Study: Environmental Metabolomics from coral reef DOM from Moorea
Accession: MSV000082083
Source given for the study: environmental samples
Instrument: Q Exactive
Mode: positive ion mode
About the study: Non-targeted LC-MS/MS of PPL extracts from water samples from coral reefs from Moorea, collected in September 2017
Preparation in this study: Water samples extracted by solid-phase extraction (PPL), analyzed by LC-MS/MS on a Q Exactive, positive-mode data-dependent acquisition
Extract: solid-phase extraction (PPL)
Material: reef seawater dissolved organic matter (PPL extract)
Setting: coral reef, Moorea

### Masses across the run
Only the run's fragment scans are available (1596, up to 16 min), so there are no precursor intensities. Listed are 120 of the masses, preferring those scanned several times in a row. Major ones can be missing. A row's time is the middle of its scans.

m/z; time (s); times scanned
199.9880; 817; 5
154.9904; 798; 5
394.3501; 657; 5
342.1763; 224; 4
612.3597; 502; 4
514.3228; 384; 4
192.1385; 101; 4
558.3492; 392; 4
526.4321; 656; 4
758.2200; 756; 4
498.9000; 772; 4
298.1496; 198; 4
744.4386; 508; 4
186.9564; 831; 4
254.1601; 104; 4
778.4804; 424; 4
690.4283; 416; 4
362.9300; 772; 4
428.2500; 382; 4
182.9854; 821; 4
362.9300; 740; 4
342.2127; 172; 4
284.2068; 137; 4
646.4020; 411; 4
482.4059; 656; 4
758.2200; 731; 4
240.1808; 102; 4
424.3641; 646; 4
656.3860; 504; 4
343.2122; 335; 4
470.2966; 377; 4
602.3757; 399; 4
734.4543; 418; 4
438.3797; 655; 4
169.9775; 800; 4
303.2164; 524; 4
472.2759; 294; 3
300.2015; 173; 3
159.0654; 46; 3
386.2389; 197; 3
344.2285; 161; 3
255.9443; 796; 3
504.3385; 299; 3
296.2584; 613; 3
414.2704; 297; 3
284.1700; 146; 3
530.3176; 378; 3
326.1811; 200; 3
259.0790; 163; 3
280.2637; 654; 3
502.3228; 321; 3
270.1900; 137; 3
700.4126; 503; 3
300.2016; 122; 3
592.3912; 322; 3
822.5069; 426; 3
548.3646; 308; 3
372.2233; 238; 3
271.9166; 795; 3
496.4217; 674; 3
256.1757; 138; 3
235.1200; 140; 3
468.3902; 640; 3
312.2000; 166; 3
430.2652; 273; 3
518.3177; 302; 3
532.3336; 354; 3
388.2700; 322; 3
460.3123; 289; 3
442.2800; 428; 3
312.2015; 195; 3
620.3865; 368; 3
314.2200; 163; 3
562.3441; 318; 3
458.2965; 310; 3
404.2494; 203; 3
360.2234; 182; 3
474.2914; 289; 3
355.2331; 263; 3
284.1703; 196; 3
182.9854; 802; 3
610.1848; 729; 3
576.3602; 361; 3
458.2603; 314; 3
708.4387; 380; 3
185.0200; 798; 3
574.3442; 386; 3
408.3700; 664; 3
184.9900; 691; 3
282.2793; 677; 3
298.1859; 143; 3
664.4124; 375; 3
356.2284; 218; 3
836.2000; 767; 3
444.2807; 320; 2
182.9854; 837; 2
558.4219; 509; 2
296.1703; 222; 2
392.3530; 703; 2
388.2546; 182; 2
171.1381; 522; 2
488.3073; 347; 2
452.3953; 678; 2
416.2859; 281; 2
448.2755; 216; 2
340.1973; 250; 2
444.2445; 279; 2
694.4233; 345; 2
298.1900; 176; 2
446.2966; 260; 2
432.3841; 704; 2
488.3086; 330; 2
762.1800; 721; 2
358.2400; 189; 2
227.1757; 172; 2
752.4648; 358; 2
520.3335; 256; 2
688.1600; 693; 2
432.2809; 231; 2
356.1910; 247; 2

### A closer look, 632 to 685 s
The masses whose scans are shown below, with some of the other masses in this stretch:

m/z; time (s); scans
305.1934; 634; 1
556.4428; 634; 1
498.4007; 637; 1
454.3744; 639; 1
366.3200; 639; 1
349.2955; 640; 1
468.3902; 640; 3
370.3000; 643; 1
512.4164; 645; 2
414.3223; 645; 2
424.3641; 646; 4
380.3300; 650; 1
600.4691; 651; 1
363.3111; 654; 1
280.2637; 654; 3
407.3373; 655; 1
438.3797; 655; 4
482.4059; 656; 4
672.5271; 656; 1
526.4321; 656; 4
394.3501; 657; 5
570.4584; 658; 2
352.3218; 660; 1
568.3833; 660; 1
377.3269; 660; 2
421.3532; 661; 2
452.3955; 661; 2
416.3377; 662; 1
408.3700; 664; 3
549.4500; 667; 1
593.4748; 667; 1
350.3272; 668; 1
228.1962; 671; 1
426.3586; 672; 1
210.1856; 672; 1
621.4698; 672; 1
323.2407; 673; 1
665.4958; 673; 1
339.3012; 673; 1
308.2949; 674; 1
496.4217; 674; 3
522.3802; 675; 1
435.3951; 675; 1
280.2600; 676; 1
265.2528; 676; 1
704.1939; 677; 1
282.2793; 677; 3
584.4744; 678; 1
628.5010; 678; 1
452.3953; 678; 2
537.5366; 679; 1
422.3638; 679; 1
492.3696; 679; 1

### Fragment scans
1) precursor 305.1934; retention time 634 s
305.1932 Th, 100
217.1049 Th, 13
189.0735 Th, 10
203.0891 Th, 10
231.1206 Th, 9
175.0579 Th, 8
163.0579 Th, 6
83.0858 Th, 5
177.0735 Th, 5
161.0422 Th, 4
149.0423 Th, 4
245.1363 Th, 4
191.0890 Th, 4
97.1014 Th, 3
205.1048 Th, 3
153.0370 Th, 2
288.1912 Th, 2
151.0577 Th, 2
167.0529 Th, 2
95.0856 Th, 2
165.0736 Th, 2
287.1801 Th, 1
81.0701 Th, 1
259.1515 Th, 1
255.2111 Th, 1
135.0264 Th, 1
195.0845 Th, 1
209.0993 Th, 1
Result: Tentative composition C19H29OS+. (p = 0.82).
Annotated peaks: m/z 305.1932 C19H29OS+ (precursor) | m/z 288.1912 C19H28S+• | m/z 259.1515 C17H23S+ (loss of C2H6O) | m/z 255.2111 C19H27+ (loss of H2OS) | m/z 245.1363 C16H21S+ (loss of C3H8O) | m/z 231.1206 C15H19S+ (loss of C4H10O) | m/z 217.1049 C14H17S+ (loss of C5H12O) | m/z 209.0993 C12H17OS+ (loss of C7H12) | m/z 205.1048 C13H17S+ | m/z 203.0891 C13H15S+ | m/z 195.0845 C11H15OS+ | m/z 191.0890 C12H15S+ | m/z 189.0735 C12H13S+ | m/z 177.0735 C11H13S+ | m/z 175.0579 C11H11S+ | m/z 167.0529 C9H11OS+ | m/z 165.0736 C10H13S+ | m/z 163.0579 C10H11S+ | m/z 161.0422 C10H9S+ | m/z 153.0370 C8H9OS+ | m/z 151.0577 C9H11S+ | m/z 149.0423 C9H9S+ | m/z 135.0264 C8H7S+ | m/z 97.1014 C7H13+ | m/z 95.0856 C7H11+ | m/z 83.0858 C6H11+ | m/z 81.0701 C6H9+

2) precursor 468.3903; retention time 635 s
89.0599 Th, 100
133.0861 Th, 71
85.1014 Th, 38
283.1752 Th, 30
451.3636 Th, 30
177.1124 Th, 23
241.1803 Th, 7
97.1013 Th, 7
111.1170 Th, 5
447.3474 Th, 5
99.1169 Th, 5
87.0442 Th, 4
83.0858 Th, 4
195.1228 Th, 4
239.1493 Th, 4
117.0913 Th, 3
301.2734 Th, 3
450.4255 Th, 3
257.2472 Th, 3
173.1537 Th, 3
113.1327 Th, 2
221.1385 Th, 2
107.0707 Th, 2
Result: C24H54NO7+; most likely C24H50O7 as [M+NH4]+. No structure assigned. (p = 0.81).
Annotated peaks: m/z 451.3636 C24H51O7+ (loss of NH3) | m/z 283.1752 C12H27O7+ | m/z 241.1803 C14H25O3+ | m/z 111.1170 C8H15+ | m/z 99.1169 C7H15+ | m/z 97.1013 C7H13+ | m/z 87.0442 C4H7O2+ | m/z 85.1014 C6H13+ | m/z 83.0858 C6H11+
Structure candidates for C24H50O7 [M+NH4]+, most likely first: Hexaethylene glycol monododecyl ether, CCCCCCCCCCCCOCCOCCOCCOCCOCCOCCO (38%) | CCCCCCCCCCC(C)OCCOCCOCCOCCOCCOCCO (in silico) (5%) | none of these (57%)

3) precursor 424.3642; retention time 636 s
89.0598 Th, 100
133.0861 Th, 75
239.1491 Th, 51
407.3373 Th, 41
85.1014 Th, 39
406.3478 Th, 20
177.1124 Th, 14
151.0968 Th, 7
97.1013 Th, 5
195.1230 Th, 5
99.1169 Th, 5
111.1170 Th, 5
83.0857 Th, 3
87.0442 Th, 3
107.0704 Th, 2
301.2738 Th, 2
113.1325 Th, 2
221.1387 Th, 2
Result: [M+NH4]+ of C22H46O6; probably Laureth-5, CCCCCCCCCCCCOCCOCCOCCOCCOCCO or a near isomer. (p = 0.82).
Annotated peaks: m/z 407.3373 C22H47O6+ (loss of NH3) | m/z 239.1491 C10H23O6+ | m/z 195.1230 C8H19O5+ | m/z 151.0968 C6H15O4+ | m/z 111.1170 C8H15+ | m/z 99.1169 C7H15+ | m/z 97.1013 C7H13+ | m/z 85.1014 C6H13+

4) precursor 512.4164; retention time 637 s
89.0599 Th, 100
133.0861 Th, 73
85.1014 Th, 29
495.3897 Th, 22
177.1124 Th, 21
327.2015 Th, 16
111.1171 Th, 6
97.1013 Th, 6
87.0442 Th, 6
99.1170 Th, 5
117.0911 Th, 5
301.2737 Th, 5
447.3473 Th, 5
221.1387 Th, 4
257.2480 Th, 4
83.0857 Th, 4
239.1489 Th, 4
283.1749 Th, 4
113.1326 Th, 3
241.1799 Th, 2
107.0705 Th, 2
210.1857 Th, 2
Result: [M+NH4]+ of C26H54O8; probably Dodecylheptaglycol, CCCCCCCCCCCCOCCOCCOCCOCCOCCOCCOCCO or a near isomer. (p = 0.70).
Annotated peaks: m/z 495.3897 C26H55O8+ (loss of NH3) | m/z 327.2015 C14H31O8+ | m/z 257.2480 C16H33O2+ | m/z 221.1387 C10H21O5+ | m/z 117.0911 C6H13O2+ | m/z 111.1171 C8H15+ | m/z 99.1170 C7H15+ | m/z 97.1013 C7H13+ | m/z 89.0599 C4H9O2+ | m/z 87.0442 C4H7O2+ | m/z 85.1014 C6H13+

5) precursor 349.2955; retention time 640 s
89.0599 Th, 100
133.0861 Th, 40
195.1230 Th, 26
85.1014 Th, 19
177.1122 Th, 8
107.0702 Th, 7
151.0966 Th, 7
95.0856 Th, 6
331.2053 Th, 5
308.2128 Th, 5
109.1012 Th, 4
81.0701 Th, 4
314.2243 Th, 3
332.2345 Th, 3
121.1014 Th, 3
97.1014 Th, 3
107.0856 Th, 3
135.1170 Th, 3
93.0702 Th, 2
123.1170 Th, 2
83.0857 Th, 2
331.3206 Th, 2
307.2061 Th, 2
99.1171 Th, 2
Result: C19H41O5+; most likely C19H40O5 as [M+H]+. No structure assigned. (p = 0.97).
Annotated peaks: m/z 195.1230 C8H19O5+ | m/z 151.0966 C6H15O4+ | m/z 109.1012 C8H13+ | m/z 107.0702 C4H11O3+ | m/z 95.0856 C7H11+ | m/z 85.1014 C6H13+

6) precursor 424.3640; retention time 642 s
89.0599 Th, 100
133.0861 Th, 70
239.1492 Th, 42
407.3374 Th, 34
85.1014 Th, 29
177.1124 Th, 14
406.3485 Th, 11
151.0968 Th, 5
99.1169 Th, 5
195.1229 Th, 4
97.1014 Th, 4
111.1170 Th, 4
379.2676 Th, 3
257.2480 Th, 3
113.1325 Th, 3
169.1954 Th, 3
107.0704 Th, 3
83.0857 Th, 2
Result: [M+NH4]+ of C22H46O6; probably Laureth-5, CCCCCCCCCCCCOCCOCCOCCOCCOCCO or a near isomer. (p = 0.82). Class: Organooxygen compounds.
Annotated peaks: m/z 407.3374 C22H47O6+ (loss of NH3) | m/z 239.1492 C10H23O6+ | m/z 151.0968 C6H15O4+ | m/z 99.1169 C7H15+ | m/z 85.1014 C6H13+

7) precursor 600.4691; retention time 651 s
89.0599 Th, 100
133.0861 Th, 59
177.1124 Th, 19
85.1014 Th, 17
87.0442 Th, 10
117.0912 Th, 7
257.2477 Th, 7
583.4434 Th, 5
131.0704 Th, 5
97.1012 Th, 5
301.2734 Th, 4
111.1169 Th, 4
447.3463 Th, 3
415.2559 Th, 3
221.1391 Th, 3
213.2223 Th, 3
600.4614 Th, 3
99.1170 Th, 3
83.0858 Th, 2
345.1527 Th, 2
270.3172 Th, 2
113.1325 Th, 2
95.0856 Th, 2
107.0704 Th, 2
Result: C30H66NO10+; most likely C30H62O10 as [M+NH4]+. No structure assigned. (p = 0.97).
Annotated peaks: m/z 583.4434 C30H63O10+ (loss of NH3) | m/z 301.2734 C18H37O3+ | m/z 257.2477 C16H33O2+ | m/z 131.0704 C6H11O3+ | m/z 117.0912 C6H13O2+ | m/z 111.1169 C8H15+ | m/z 97.1012 C7H13+ | m/z 89.0599 C4H9O2+ | m/z 87.0442 C4H7O2+ | m/z 85.1014 C6H13+
Structure candidates for C30H62O10 [M+NH4]+, most likely first: CCCCCCCCCCOCC(C)OCC(C)OCCOCCOCCOCCOCCOCCOCCO (51%) | Polidocanol, CCCCCCCCCCCCOCCOCCOCCOCCOCCOCCOCCOCCOCCO (3%) | none of these (46%)

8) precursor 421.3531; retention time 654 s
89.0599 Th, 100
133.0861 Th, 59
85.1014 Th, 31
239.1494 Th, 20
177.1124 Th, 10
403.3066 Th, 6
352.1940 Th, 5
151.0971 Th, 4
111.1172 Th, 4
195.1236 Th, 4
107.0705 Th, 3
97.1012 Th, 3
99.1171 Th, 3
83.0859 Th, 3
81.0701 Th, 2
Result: Level 3: related to the [M+H]+ ion of Laureth-5, CCCCCCCCCCCCOCCOCCOCCOCCOCCO, with +CH2 (+14.0157 Da). That gives C23H48O6 ([M+H]+). Reads as one more CH2 (methylated form or homolog). Treat the relationship as a lead only.
Annotated peaks: m/z 239.1494 C10H23O6+ | m/z 195.1236 C8H19O5+ | m/z 151.0971 C6H15O4+ | m/z 111.1172 C8H15+ | m/z 99.1171 C7H15+ | m/z 97.1012 C7H13+ | m/z 85.1014 C6H13+

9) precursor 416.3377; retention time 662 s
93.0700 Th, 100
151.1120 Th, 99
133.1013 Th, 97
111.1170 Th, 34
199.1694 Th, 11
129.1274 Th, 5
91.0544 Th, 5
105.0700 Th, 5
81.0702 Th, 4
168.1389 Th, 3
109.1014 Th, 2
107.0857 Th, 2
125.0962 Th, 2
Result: Tentative composition C23H46NO5+. Another ion of the same compound would help confirm this. (p = 0.88).
Annotated peaks: m/z 199.1694 C12H23O2+ | m/z 151.1120 C10H15O+ | m/z 129.1274 C8H17O+ | m/z 111.1170 C8H15+ | m/z 105.0700 C8H9+ | m/z 93.0700 C7H9+ | m/z 91.0544 C7H7+ | m/z 81.0702 C6H9+

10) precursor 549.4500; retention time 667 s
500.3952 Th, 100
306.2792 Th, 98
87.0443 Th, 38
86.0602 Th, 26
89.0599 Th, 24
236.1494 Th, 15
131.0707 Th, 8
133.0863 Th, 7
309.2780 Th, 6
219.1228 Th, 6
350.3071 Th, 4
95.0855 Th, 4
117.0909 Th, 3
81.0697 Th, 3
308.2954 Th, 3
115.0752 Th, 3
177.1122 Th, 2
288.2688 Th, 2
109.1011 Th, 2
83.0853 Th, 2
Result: Fragments with one fitting formula: 131.0707 C6H11O3+, 89.0599 C4H9O2+, 87.0443 C4H7O2+, 86.0602 C4H8NO+. Possible markers: 89.0599 (polyethylene glycol unit).

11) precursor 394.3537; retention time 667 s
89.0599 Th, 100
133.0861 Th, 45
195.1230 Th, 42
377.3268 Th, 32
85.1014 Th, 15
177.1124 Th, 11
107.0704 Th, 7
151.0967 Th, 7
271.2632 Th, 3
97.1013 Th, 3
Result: C21H48NO5+; most likely C21H44O5 as [M+NH4]+. No structure assigned. (p = 0.99). Class: Organooxygen compounds.
Annotated peaks: m/z 377.3268 C21H45O5+ (loss of NH3) | m/z 195.1230 C8H19O5+ | m/z 151.0967 C6H15O4+ | m/z 107.0704 C4H11O3+ | m/z 85.1014 C6H13+
Structure candidates for C21H44O5 [M+NH4]+, most likely first: 2-[2-[2-(2-tridecoxyethoxy)ethoxy]ethoxy]ethanol, CCCCCCCCCCCCCOCCOCCOCCOCCO (39%) | 2-[2-[2-[2-(11-methyldodecoxy)ethoxy]ethoxy]ethoxy]ethanol, CC(C)CCCCCCCCCCOCCOCCOCCOCCO (11%) | CCCCCCCCCC(C)CCOCCOCCOCCOCCO (in silico) (3%) | none of these (47%)

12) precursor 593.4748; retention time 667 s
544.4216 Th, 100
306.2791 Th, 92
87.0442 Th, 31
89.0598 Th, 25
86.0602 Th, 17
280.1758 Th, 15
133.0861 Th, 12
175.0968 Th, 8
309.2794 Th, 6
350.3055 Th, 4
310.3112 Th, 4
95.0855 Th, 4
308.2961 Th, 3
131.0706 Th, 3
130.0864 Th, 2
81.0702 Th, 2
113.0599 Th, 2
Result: Fragments with one fitting formula: 89.0598 C4H9O2+, 87.0442 C4H7O2+, 86.0602 C4H8NO+. Possible markers: 89.0598 (polyethylene glycol unit). Tentative formulas, best first: C31H65N2O8+ 0.41.

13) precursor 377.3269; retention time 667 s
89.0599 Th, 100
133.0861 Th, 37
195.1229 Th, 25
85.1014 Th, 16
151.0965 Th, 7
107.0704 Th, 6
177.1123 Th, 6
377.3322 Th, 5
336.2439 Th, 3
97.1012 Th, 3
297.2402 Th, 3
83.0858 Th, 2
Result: Composition C21H45O5+; not identified further. (p = 1.00).
Annotated peaks: m/z 195.1229 C8H19O5+ | m/z 151.0965 C6H15O4+ | m/z 107.0704 C4H11O3+ | m/z 85.1014 C6H13+

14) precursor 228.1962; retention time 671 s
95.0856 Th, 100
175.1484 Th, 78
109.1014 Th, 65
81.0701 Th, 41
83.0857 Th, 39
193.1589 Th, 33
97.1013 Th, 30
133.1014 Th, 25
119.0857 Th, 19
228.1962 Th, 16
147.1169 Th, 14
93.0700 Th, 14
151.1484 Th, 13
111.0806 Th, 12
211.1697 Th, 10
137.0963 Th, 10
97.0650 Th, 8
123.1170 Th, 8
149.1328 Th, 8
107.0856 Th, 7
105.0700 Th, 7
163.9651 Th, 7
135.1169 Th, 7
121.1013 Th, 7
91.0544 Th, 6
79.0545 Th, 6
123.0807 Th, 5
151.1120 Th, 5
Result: Composition C13H26NO2+; not identified further. (p = 1.00).
Annotated peaks: m/z 228.1962 C13H26NO2+ (precursor) | m/z 211.1697 C13H23O2+ (loss of NH3) | m/z 193.1589 C13H21O+ (loss of H2O + NH3) | m/z 175.1484 C13H19+ (loss of 2 H2O + NH3) | m/z 151.1484 C11H19+ (loss of C2H7NO2) | m/z 151.1120 C10H15O+ | m/z 149.1328 C11H17+ | m/z 147.1169 C11H15+ | m/z 135.1169 C10H15+ | m/z 123.1170 C9H15+ | m/z 123.0807 C8H11O+ | m/z 121.1013 C9H13+ | m/z 119.0857 C9H11+ | m/z 111.0806 C7H11O+ | m/z 109.1014 C8H13+ | m/z 107.0856 C8H11+ | m/z 105.0700 C8H9+ | m/z 97.1013 C7H13+ | m/z 97.0650 C6H9O+ | m/z 95.0856 C7H11+ | m/z 93.0700 C7H9+ | m/z 91.0544 C7H7+ | m/z 83.0857 C6H11+ | m/z 81.0701 C6H9+ | m/z 79.0545 C6H7+

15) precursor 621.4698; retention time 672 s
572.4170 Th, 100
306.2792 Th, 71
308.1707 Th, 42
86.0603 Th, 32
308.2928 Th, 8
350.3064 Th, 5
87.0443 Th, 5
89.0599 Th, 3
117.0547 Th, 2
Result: Fragments with one fitting formula: 87.0443 C4H7O2+, 86.0603 C4H8NO+.

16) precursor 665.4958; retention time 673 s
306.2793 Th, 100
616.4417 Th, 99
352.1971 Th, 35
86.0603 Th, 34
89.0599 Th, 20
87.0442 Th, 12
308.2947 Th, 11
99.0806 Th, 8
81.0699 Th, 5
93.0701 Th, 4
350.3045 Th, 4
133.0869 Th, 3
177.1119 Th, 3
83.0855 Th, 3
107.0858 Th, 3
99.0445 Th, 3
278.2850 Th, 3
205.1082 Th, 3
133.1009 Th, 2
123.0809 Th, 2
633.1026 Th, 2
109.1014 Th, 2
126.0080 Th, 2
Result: Fragments with one fitting formula: 99.0806 C6H11O+, 89.0599 C4H9O2+, 87.0442 C4H7O2+, 86.0603 C4H8NO+. Possible markers: 89.0599 (polyethylene glycol unit). Tentative formulas, best first: C34H69N2O10+ 0.23.

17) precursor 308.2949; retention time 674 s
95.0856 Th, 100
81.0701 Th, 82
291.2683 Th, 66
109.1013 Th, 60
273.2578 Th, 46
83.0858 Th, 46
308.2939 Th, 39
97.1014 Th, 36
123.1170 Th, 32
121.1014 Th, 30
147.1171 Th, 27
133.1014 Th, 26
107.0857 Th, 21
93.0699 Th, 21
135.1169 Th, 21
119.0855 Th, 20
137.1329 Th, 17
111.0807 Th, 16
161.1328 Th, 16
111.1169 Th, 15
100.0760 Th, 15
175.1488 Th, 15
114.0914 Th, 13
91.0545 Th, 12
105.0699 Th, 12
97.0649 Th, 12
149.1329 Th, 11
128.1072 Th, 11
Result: Tentatively the lipid FA 20:2 amide (C20H37NO, [M+H]+). (p = 0.50).
Annotated peaks: m/z 308.2939 C20H38NO+ (precursor) | m/z 291.2683 C20H35O+ (loss of NH3) | m/z 273.2578 C20H33+ (loss of H2O + NH3) | m/z 161.1328 C12H17+ | m/z 149.1329 C11H17+ | m/z 147.1171 C11H15+ | m/z 137.1329 C10H17+ | m/z 135.1169 C10H15+ | m/z 128.1072 C7H14NO+ | m/z 123.1170 C9H15+ | m/z 121.1014 C9H13+ | m/z 119.0855 C9H11+ | m/z 114.0914 C6H12NO+ | m/z 111.1169 C8H15+ | m/z 111.0807 C7H11O+ | m/z 109.1013 C8H13+ | m/z 107.0857 C8H11+ | m/z 105.0699 C8H9+ | m/z 100.0760 C5H10NO+ | m/z 97.1014 C7H13+ | m/z 97.0649 C6H9O+ | m/z 95.0856 C7H11+ | m/z 93.0699 C7H9+ | m/z 91.0545 C7H7+ | m/z 83.0858 C6H11+ | m/z 81.0701 C6H9+

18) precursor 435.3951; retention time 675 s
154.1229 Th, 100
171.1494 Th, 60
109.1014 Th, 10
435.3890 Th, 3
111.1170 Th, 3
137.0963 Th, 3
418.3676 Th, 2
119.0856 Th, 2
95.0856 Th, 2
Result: Composition C27H51N2O2+; not identified further. (p = 1.00).
Annotated peaks: m/z 171.1494 C9H19N2O+ | m/z 154.1229 C9H16NO+ | m/z 109.1014 C8H13+

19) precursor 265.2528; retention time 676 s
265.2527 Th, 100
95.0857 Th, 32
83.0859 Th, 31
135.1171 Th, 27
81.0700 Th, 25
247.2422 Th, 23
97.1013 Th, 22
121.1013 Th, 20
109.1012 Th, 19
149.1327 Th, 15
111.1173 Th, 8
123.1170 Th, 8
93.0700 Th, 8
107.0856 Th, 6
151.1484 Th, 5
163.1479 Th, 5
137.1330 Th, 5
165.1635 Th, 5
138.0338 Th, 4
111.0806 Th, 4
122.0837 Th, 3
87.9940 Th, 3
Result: Composition C18H33O+; not identified further. (p = 1.00). Class: Fatty Acyls.
Annotated peaks: m/z 265.2527 C18H33O+ (precursor) | m/z 247.2422 C18H31+ (loss of H2O) | m/z 165.1635 C12H21+ | m/z 163.1479 C12H19+ | m/z 151.1484 C11H19+ | m/z 149.1327 C11H17+ | m/z 137.1330 C10H17+ | m/z 135.1171 C10H15+ | m/z 123.1170 C9H15+ | m/z 121.1013 C9H13+ | m/z 111.1173 C8H15+ | m/z 111.0806 C7H11O+ | m/z 109.1012 C8H13+ | m/z 107.0856 C8H11+ | m/z 97.1013 C7H13+ | m/z 95.0857 C7H11+ | m/z 93.0700 C7H9+ | m/z 83.0859 C6H11+ | m/z 81.0700 C6H9+

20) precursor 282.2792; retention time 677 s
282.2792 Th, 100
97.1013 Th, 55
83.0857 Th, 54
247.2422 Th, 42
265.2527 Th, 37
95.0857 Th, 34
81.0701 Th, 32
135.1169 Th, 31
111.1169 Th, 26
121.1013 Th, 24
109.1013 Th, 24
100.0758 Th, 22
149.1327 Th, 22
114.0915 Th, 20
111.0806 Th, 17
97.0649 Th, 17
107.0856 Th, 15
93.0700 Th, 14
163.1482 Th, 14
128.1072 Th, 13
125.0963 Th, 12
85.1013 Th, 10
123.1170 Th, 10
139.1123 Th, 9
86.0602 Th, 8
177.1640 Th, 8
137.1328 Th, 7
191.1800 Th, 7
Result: Composition C18H36NO+; not identified further. May be an in-source fragment. (p = 1.00).
Annotated peaks: m/z 282.2792 C18H36NO+ (precursor) | m/z 265.2527 C18H33O+ (loss of NH3) | m/z 247.2422 C18H31+ (loss of H2O + NH3) | m/z 149.1327 C11H17+ | m/z 139.1123 C9H15O+ | m/z 137.1328 C10H17+ | m/z 135.1169 C10H15+ | m/z 128.1072 C7H14NO+ | m/z 125.0963 C8H13O+ | m/z 123.1170 C9H15+ | m/z 121.1013 C9H13+ | m/z 114.0915 C6H12NO+ | m/z 111.1169 C8H15+ | m/z 111.0806 C7H11O+ | m/z 109.1013 C8H13+ | m/z 107.0856 C8H11+ | m/z 100.0758 C5H10NO+ | m/z 97.1013 C7H13+ | m/z 97.0649 C6H9O+ | m/z 95.0857 C7H11+ | m/z 93.0700 C7H9+ | m/z 86.0602 C4H8NO+ | m/z 85.1013 C6H13+ | m/z 83.0857 C6H11+ | m/z 81.0701 C6H9+

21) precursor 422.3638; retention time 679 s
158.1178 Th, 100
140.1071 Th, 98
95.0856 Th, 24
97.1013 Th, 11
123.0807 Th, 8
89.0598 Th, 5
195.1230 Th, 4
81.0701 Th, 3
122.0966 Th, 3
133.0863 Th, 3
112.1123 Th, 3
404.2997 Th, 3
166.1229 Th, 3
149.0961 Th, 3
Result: Level 3: related to FA 18:1 amide of gamma-aminobutyric acid, with +C4H6 (+54.0470 Da). Likely C26H47NO3, observed as [M+H]+. The scaffold is a hypothesis.
Annotated peaks: m/z 158.1178 C8H16NO2+ | m/z 140.1071 C8H14NO+ | m/z 123.0807 C8H11O+ | m/z 97.1013 C7H13+ | m/z 95.0856 C7H11+ | m/z 81.0701 C6H9+

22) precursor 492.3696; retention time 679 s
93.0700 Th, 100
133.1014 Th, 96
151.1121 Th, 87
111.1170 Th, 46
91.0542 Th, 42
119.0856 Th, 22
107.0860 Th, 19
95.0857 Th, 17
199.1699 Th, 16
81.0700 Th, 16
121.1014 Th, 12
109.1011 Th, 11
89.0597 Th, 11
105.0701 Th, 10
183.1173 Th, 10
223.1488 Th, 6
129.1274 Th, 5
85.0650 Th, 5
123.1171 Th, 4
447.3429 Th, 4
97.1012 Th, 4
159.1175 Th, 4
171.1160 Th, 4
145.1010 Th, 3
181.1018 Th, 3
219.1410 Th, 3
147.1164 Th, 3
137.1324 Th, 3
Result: Composition C29H50NO5+; not identified further. (p = 0.98).
Annotated peaks: m/z 223.1488 C17H19+ | m/z 199.1699 C12H23O2+ | m/z 183.1173 C14H15+ | m/z 151.1121 C10H15O+ | m/z 129.1274 C8H17O+ | m/z 123.1171 C9H15+ | m/z 121.1014 C9H13+ | m/z 119.0856 C9H11+ | m/z 111.1170 C8H15+ | m/z 109.1011 C8H13+ | m/z 107.0860 C8H11+ | m/z 105.0701 C8H9+ | m/z 97.1012 C7H13+ | m/z 95.0857 C7H11+ | m/z 93.0700 C7H9+ | m/z 91.0542 C7H7+ | m/z 85.0650 C5H9O+ | m/z 81.0700 C6H9+

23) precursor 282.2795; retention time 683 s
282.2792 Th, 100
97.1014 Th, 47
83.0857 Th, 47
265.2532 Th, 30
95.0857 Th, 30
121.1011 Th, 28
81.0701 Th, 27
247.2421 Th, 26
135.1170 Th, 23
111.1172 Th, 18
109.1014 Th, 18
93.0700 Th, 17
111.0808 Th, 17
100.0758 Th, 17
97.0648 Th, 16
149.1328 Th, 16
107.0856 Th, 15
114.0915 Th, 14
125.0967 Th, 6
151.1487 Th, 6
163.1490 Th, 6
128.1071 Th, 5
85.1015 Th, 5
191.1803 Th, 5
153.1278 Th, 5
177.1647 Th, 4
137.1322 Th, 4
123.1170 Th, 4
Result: Composition C18H36NO+; not identified further. (p = 1.00). Class: Fatty Acyls. May be an in-source fragment.
Annotated peaks: m/z 282.2792 C18H36NO+ (precursor) | m/z 265.2532 C18H33O+ (loss of NH3) | m/z 247.2421 C18H31+ (loss of H2O + NH3) | m/z 153.1278 C10H17O+ | m/z 151.1487 C11H19+ | m/z 149.1328 C11H17+ | m/z 137.1322 C10H17+ | m/z 135.1170 C10H15+ | m/z 128.1071 C7H14NO+ | m/z 125.0967 C8H13O+ | m/z 123.1170 C9H15+ | m/z 121.1011 C9H13+ | m/z 114.0915 C6H12NO+ | m/z 111.1172 C8H15+ | m/z 111.0808 C7H11O+ | m/z 109.1014 C8H13+ | m/z 107.0856 C8H11+ | m/z 100.0758 C5H10NO+ | m/z 97.1014 C7H13+ | m/z 97.0648 C6H9O+ | m/z 95.0857 C7H11+ | m/z 93.0700 C7H9+ | m/z 85.1015 C6H13+ | m/z 83.0857 C6H11+ | m/z 81.0701 C6H9+

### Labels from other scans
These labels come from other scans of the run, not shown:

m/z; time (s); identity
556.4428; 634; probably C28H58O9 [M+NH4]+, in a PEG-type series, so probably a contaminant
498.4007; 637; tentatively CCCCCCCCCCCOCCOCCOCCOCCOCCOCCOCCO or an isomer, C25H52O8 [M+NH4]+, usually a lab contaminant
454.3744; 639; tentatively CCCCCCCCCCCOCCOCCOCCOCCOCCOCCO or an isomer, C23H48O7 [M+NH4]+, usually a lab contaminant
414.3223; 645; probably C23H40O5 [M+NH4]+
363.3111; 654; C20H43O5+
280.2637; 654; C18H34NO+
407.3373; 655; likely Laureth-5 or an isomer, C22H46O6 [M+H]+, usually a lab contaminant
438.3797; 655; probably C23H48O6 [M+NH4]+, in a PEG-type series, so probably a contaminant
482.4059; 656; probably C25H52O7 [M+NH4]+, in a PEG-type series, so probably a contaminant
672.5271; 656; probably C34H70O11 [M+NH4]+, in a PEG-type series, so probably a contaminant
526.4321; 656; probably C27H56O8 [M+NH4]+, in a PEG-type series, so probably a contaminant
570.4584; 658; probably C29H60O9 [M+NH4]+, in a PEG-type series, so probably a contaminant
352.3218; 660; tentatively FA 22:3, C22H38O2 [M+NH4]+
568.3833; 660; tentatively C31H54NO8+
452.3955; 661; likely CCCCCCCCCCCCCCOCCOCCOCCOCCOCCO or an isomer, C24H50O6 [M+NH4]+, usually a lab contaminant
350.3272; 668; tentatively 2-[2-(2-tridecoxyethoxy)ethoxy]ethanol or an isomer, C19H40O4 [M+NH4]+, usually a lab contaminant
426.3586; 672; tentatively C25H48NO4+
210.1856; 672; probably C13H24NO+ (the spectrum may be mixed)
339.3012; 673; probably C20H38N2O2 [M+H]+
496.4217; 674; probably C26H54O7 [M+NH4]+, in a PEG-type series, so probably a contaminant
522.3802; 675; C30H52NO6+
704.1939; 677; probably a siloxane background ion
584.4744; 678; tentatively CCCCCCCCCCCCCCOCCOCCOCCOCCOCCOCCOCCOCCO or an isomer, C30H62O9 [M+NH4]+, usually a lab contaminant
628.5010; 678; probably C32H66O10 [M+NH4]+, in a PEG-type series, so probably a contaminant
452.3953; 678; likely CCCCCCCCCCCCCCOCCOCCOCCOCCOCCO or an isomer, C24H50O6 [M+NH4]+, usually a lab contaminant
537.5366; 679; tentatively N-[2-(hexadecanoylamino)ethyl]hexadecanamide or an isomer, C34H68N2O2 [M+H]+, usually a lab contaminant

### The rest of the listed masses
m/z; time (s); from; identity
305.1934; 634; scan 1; tentatively C19H29OS+
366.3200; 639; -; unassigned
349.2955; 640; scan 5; probably C19H40O5 [M+H]+
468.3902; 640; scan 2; probably C24H50O7 [M+NH4]+, in a PEG-type series, so probably a contaminant
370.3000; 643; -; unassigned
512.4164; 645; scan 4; likely Dodecylheptaglycol or an isomer, C26H54O8 [M+NH4]+, usually a lab contaminant
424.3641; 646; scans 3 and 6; likely Laureth-5 or an isomer, C22H46O6 [M+NH4]+, usually a lab contaminant
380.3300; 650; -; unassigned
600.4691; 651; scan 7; probably C30H62O10 [M+NH4]+, in a PEG-type series, so probably a contaminant
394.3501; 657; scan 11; probably C21H44O5 [M+NH4]+
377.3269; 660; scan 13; C21H45O5+
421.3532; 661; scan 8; probably C23H48O6 [M+H]+
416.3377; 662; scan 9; tentatively C23H46NO5+
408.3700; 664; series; probably a PEG-type polymer or detergent, in a series 44.026 Da apart in neutral mass
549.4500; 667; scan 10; unassigned
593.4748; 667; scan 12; unassigned
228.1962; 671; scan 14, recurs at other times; C13H26NO2+ (perhaps background, or a peak's tail)
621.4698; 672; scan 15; unassigned
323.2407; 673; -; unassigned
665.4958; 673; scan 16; unassigned
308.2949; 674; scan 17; tentatively FA 20:2 amide, C20H37NO [M+H]+
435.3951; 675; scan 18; C27H51N2O2+
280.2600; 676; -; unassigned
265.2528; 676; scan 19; C18H33O+
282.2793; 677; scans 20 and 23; C18H36NO+
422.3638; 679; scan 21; probably C26H47NO3 [M+H]+
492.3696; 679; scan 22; C29H50NO5+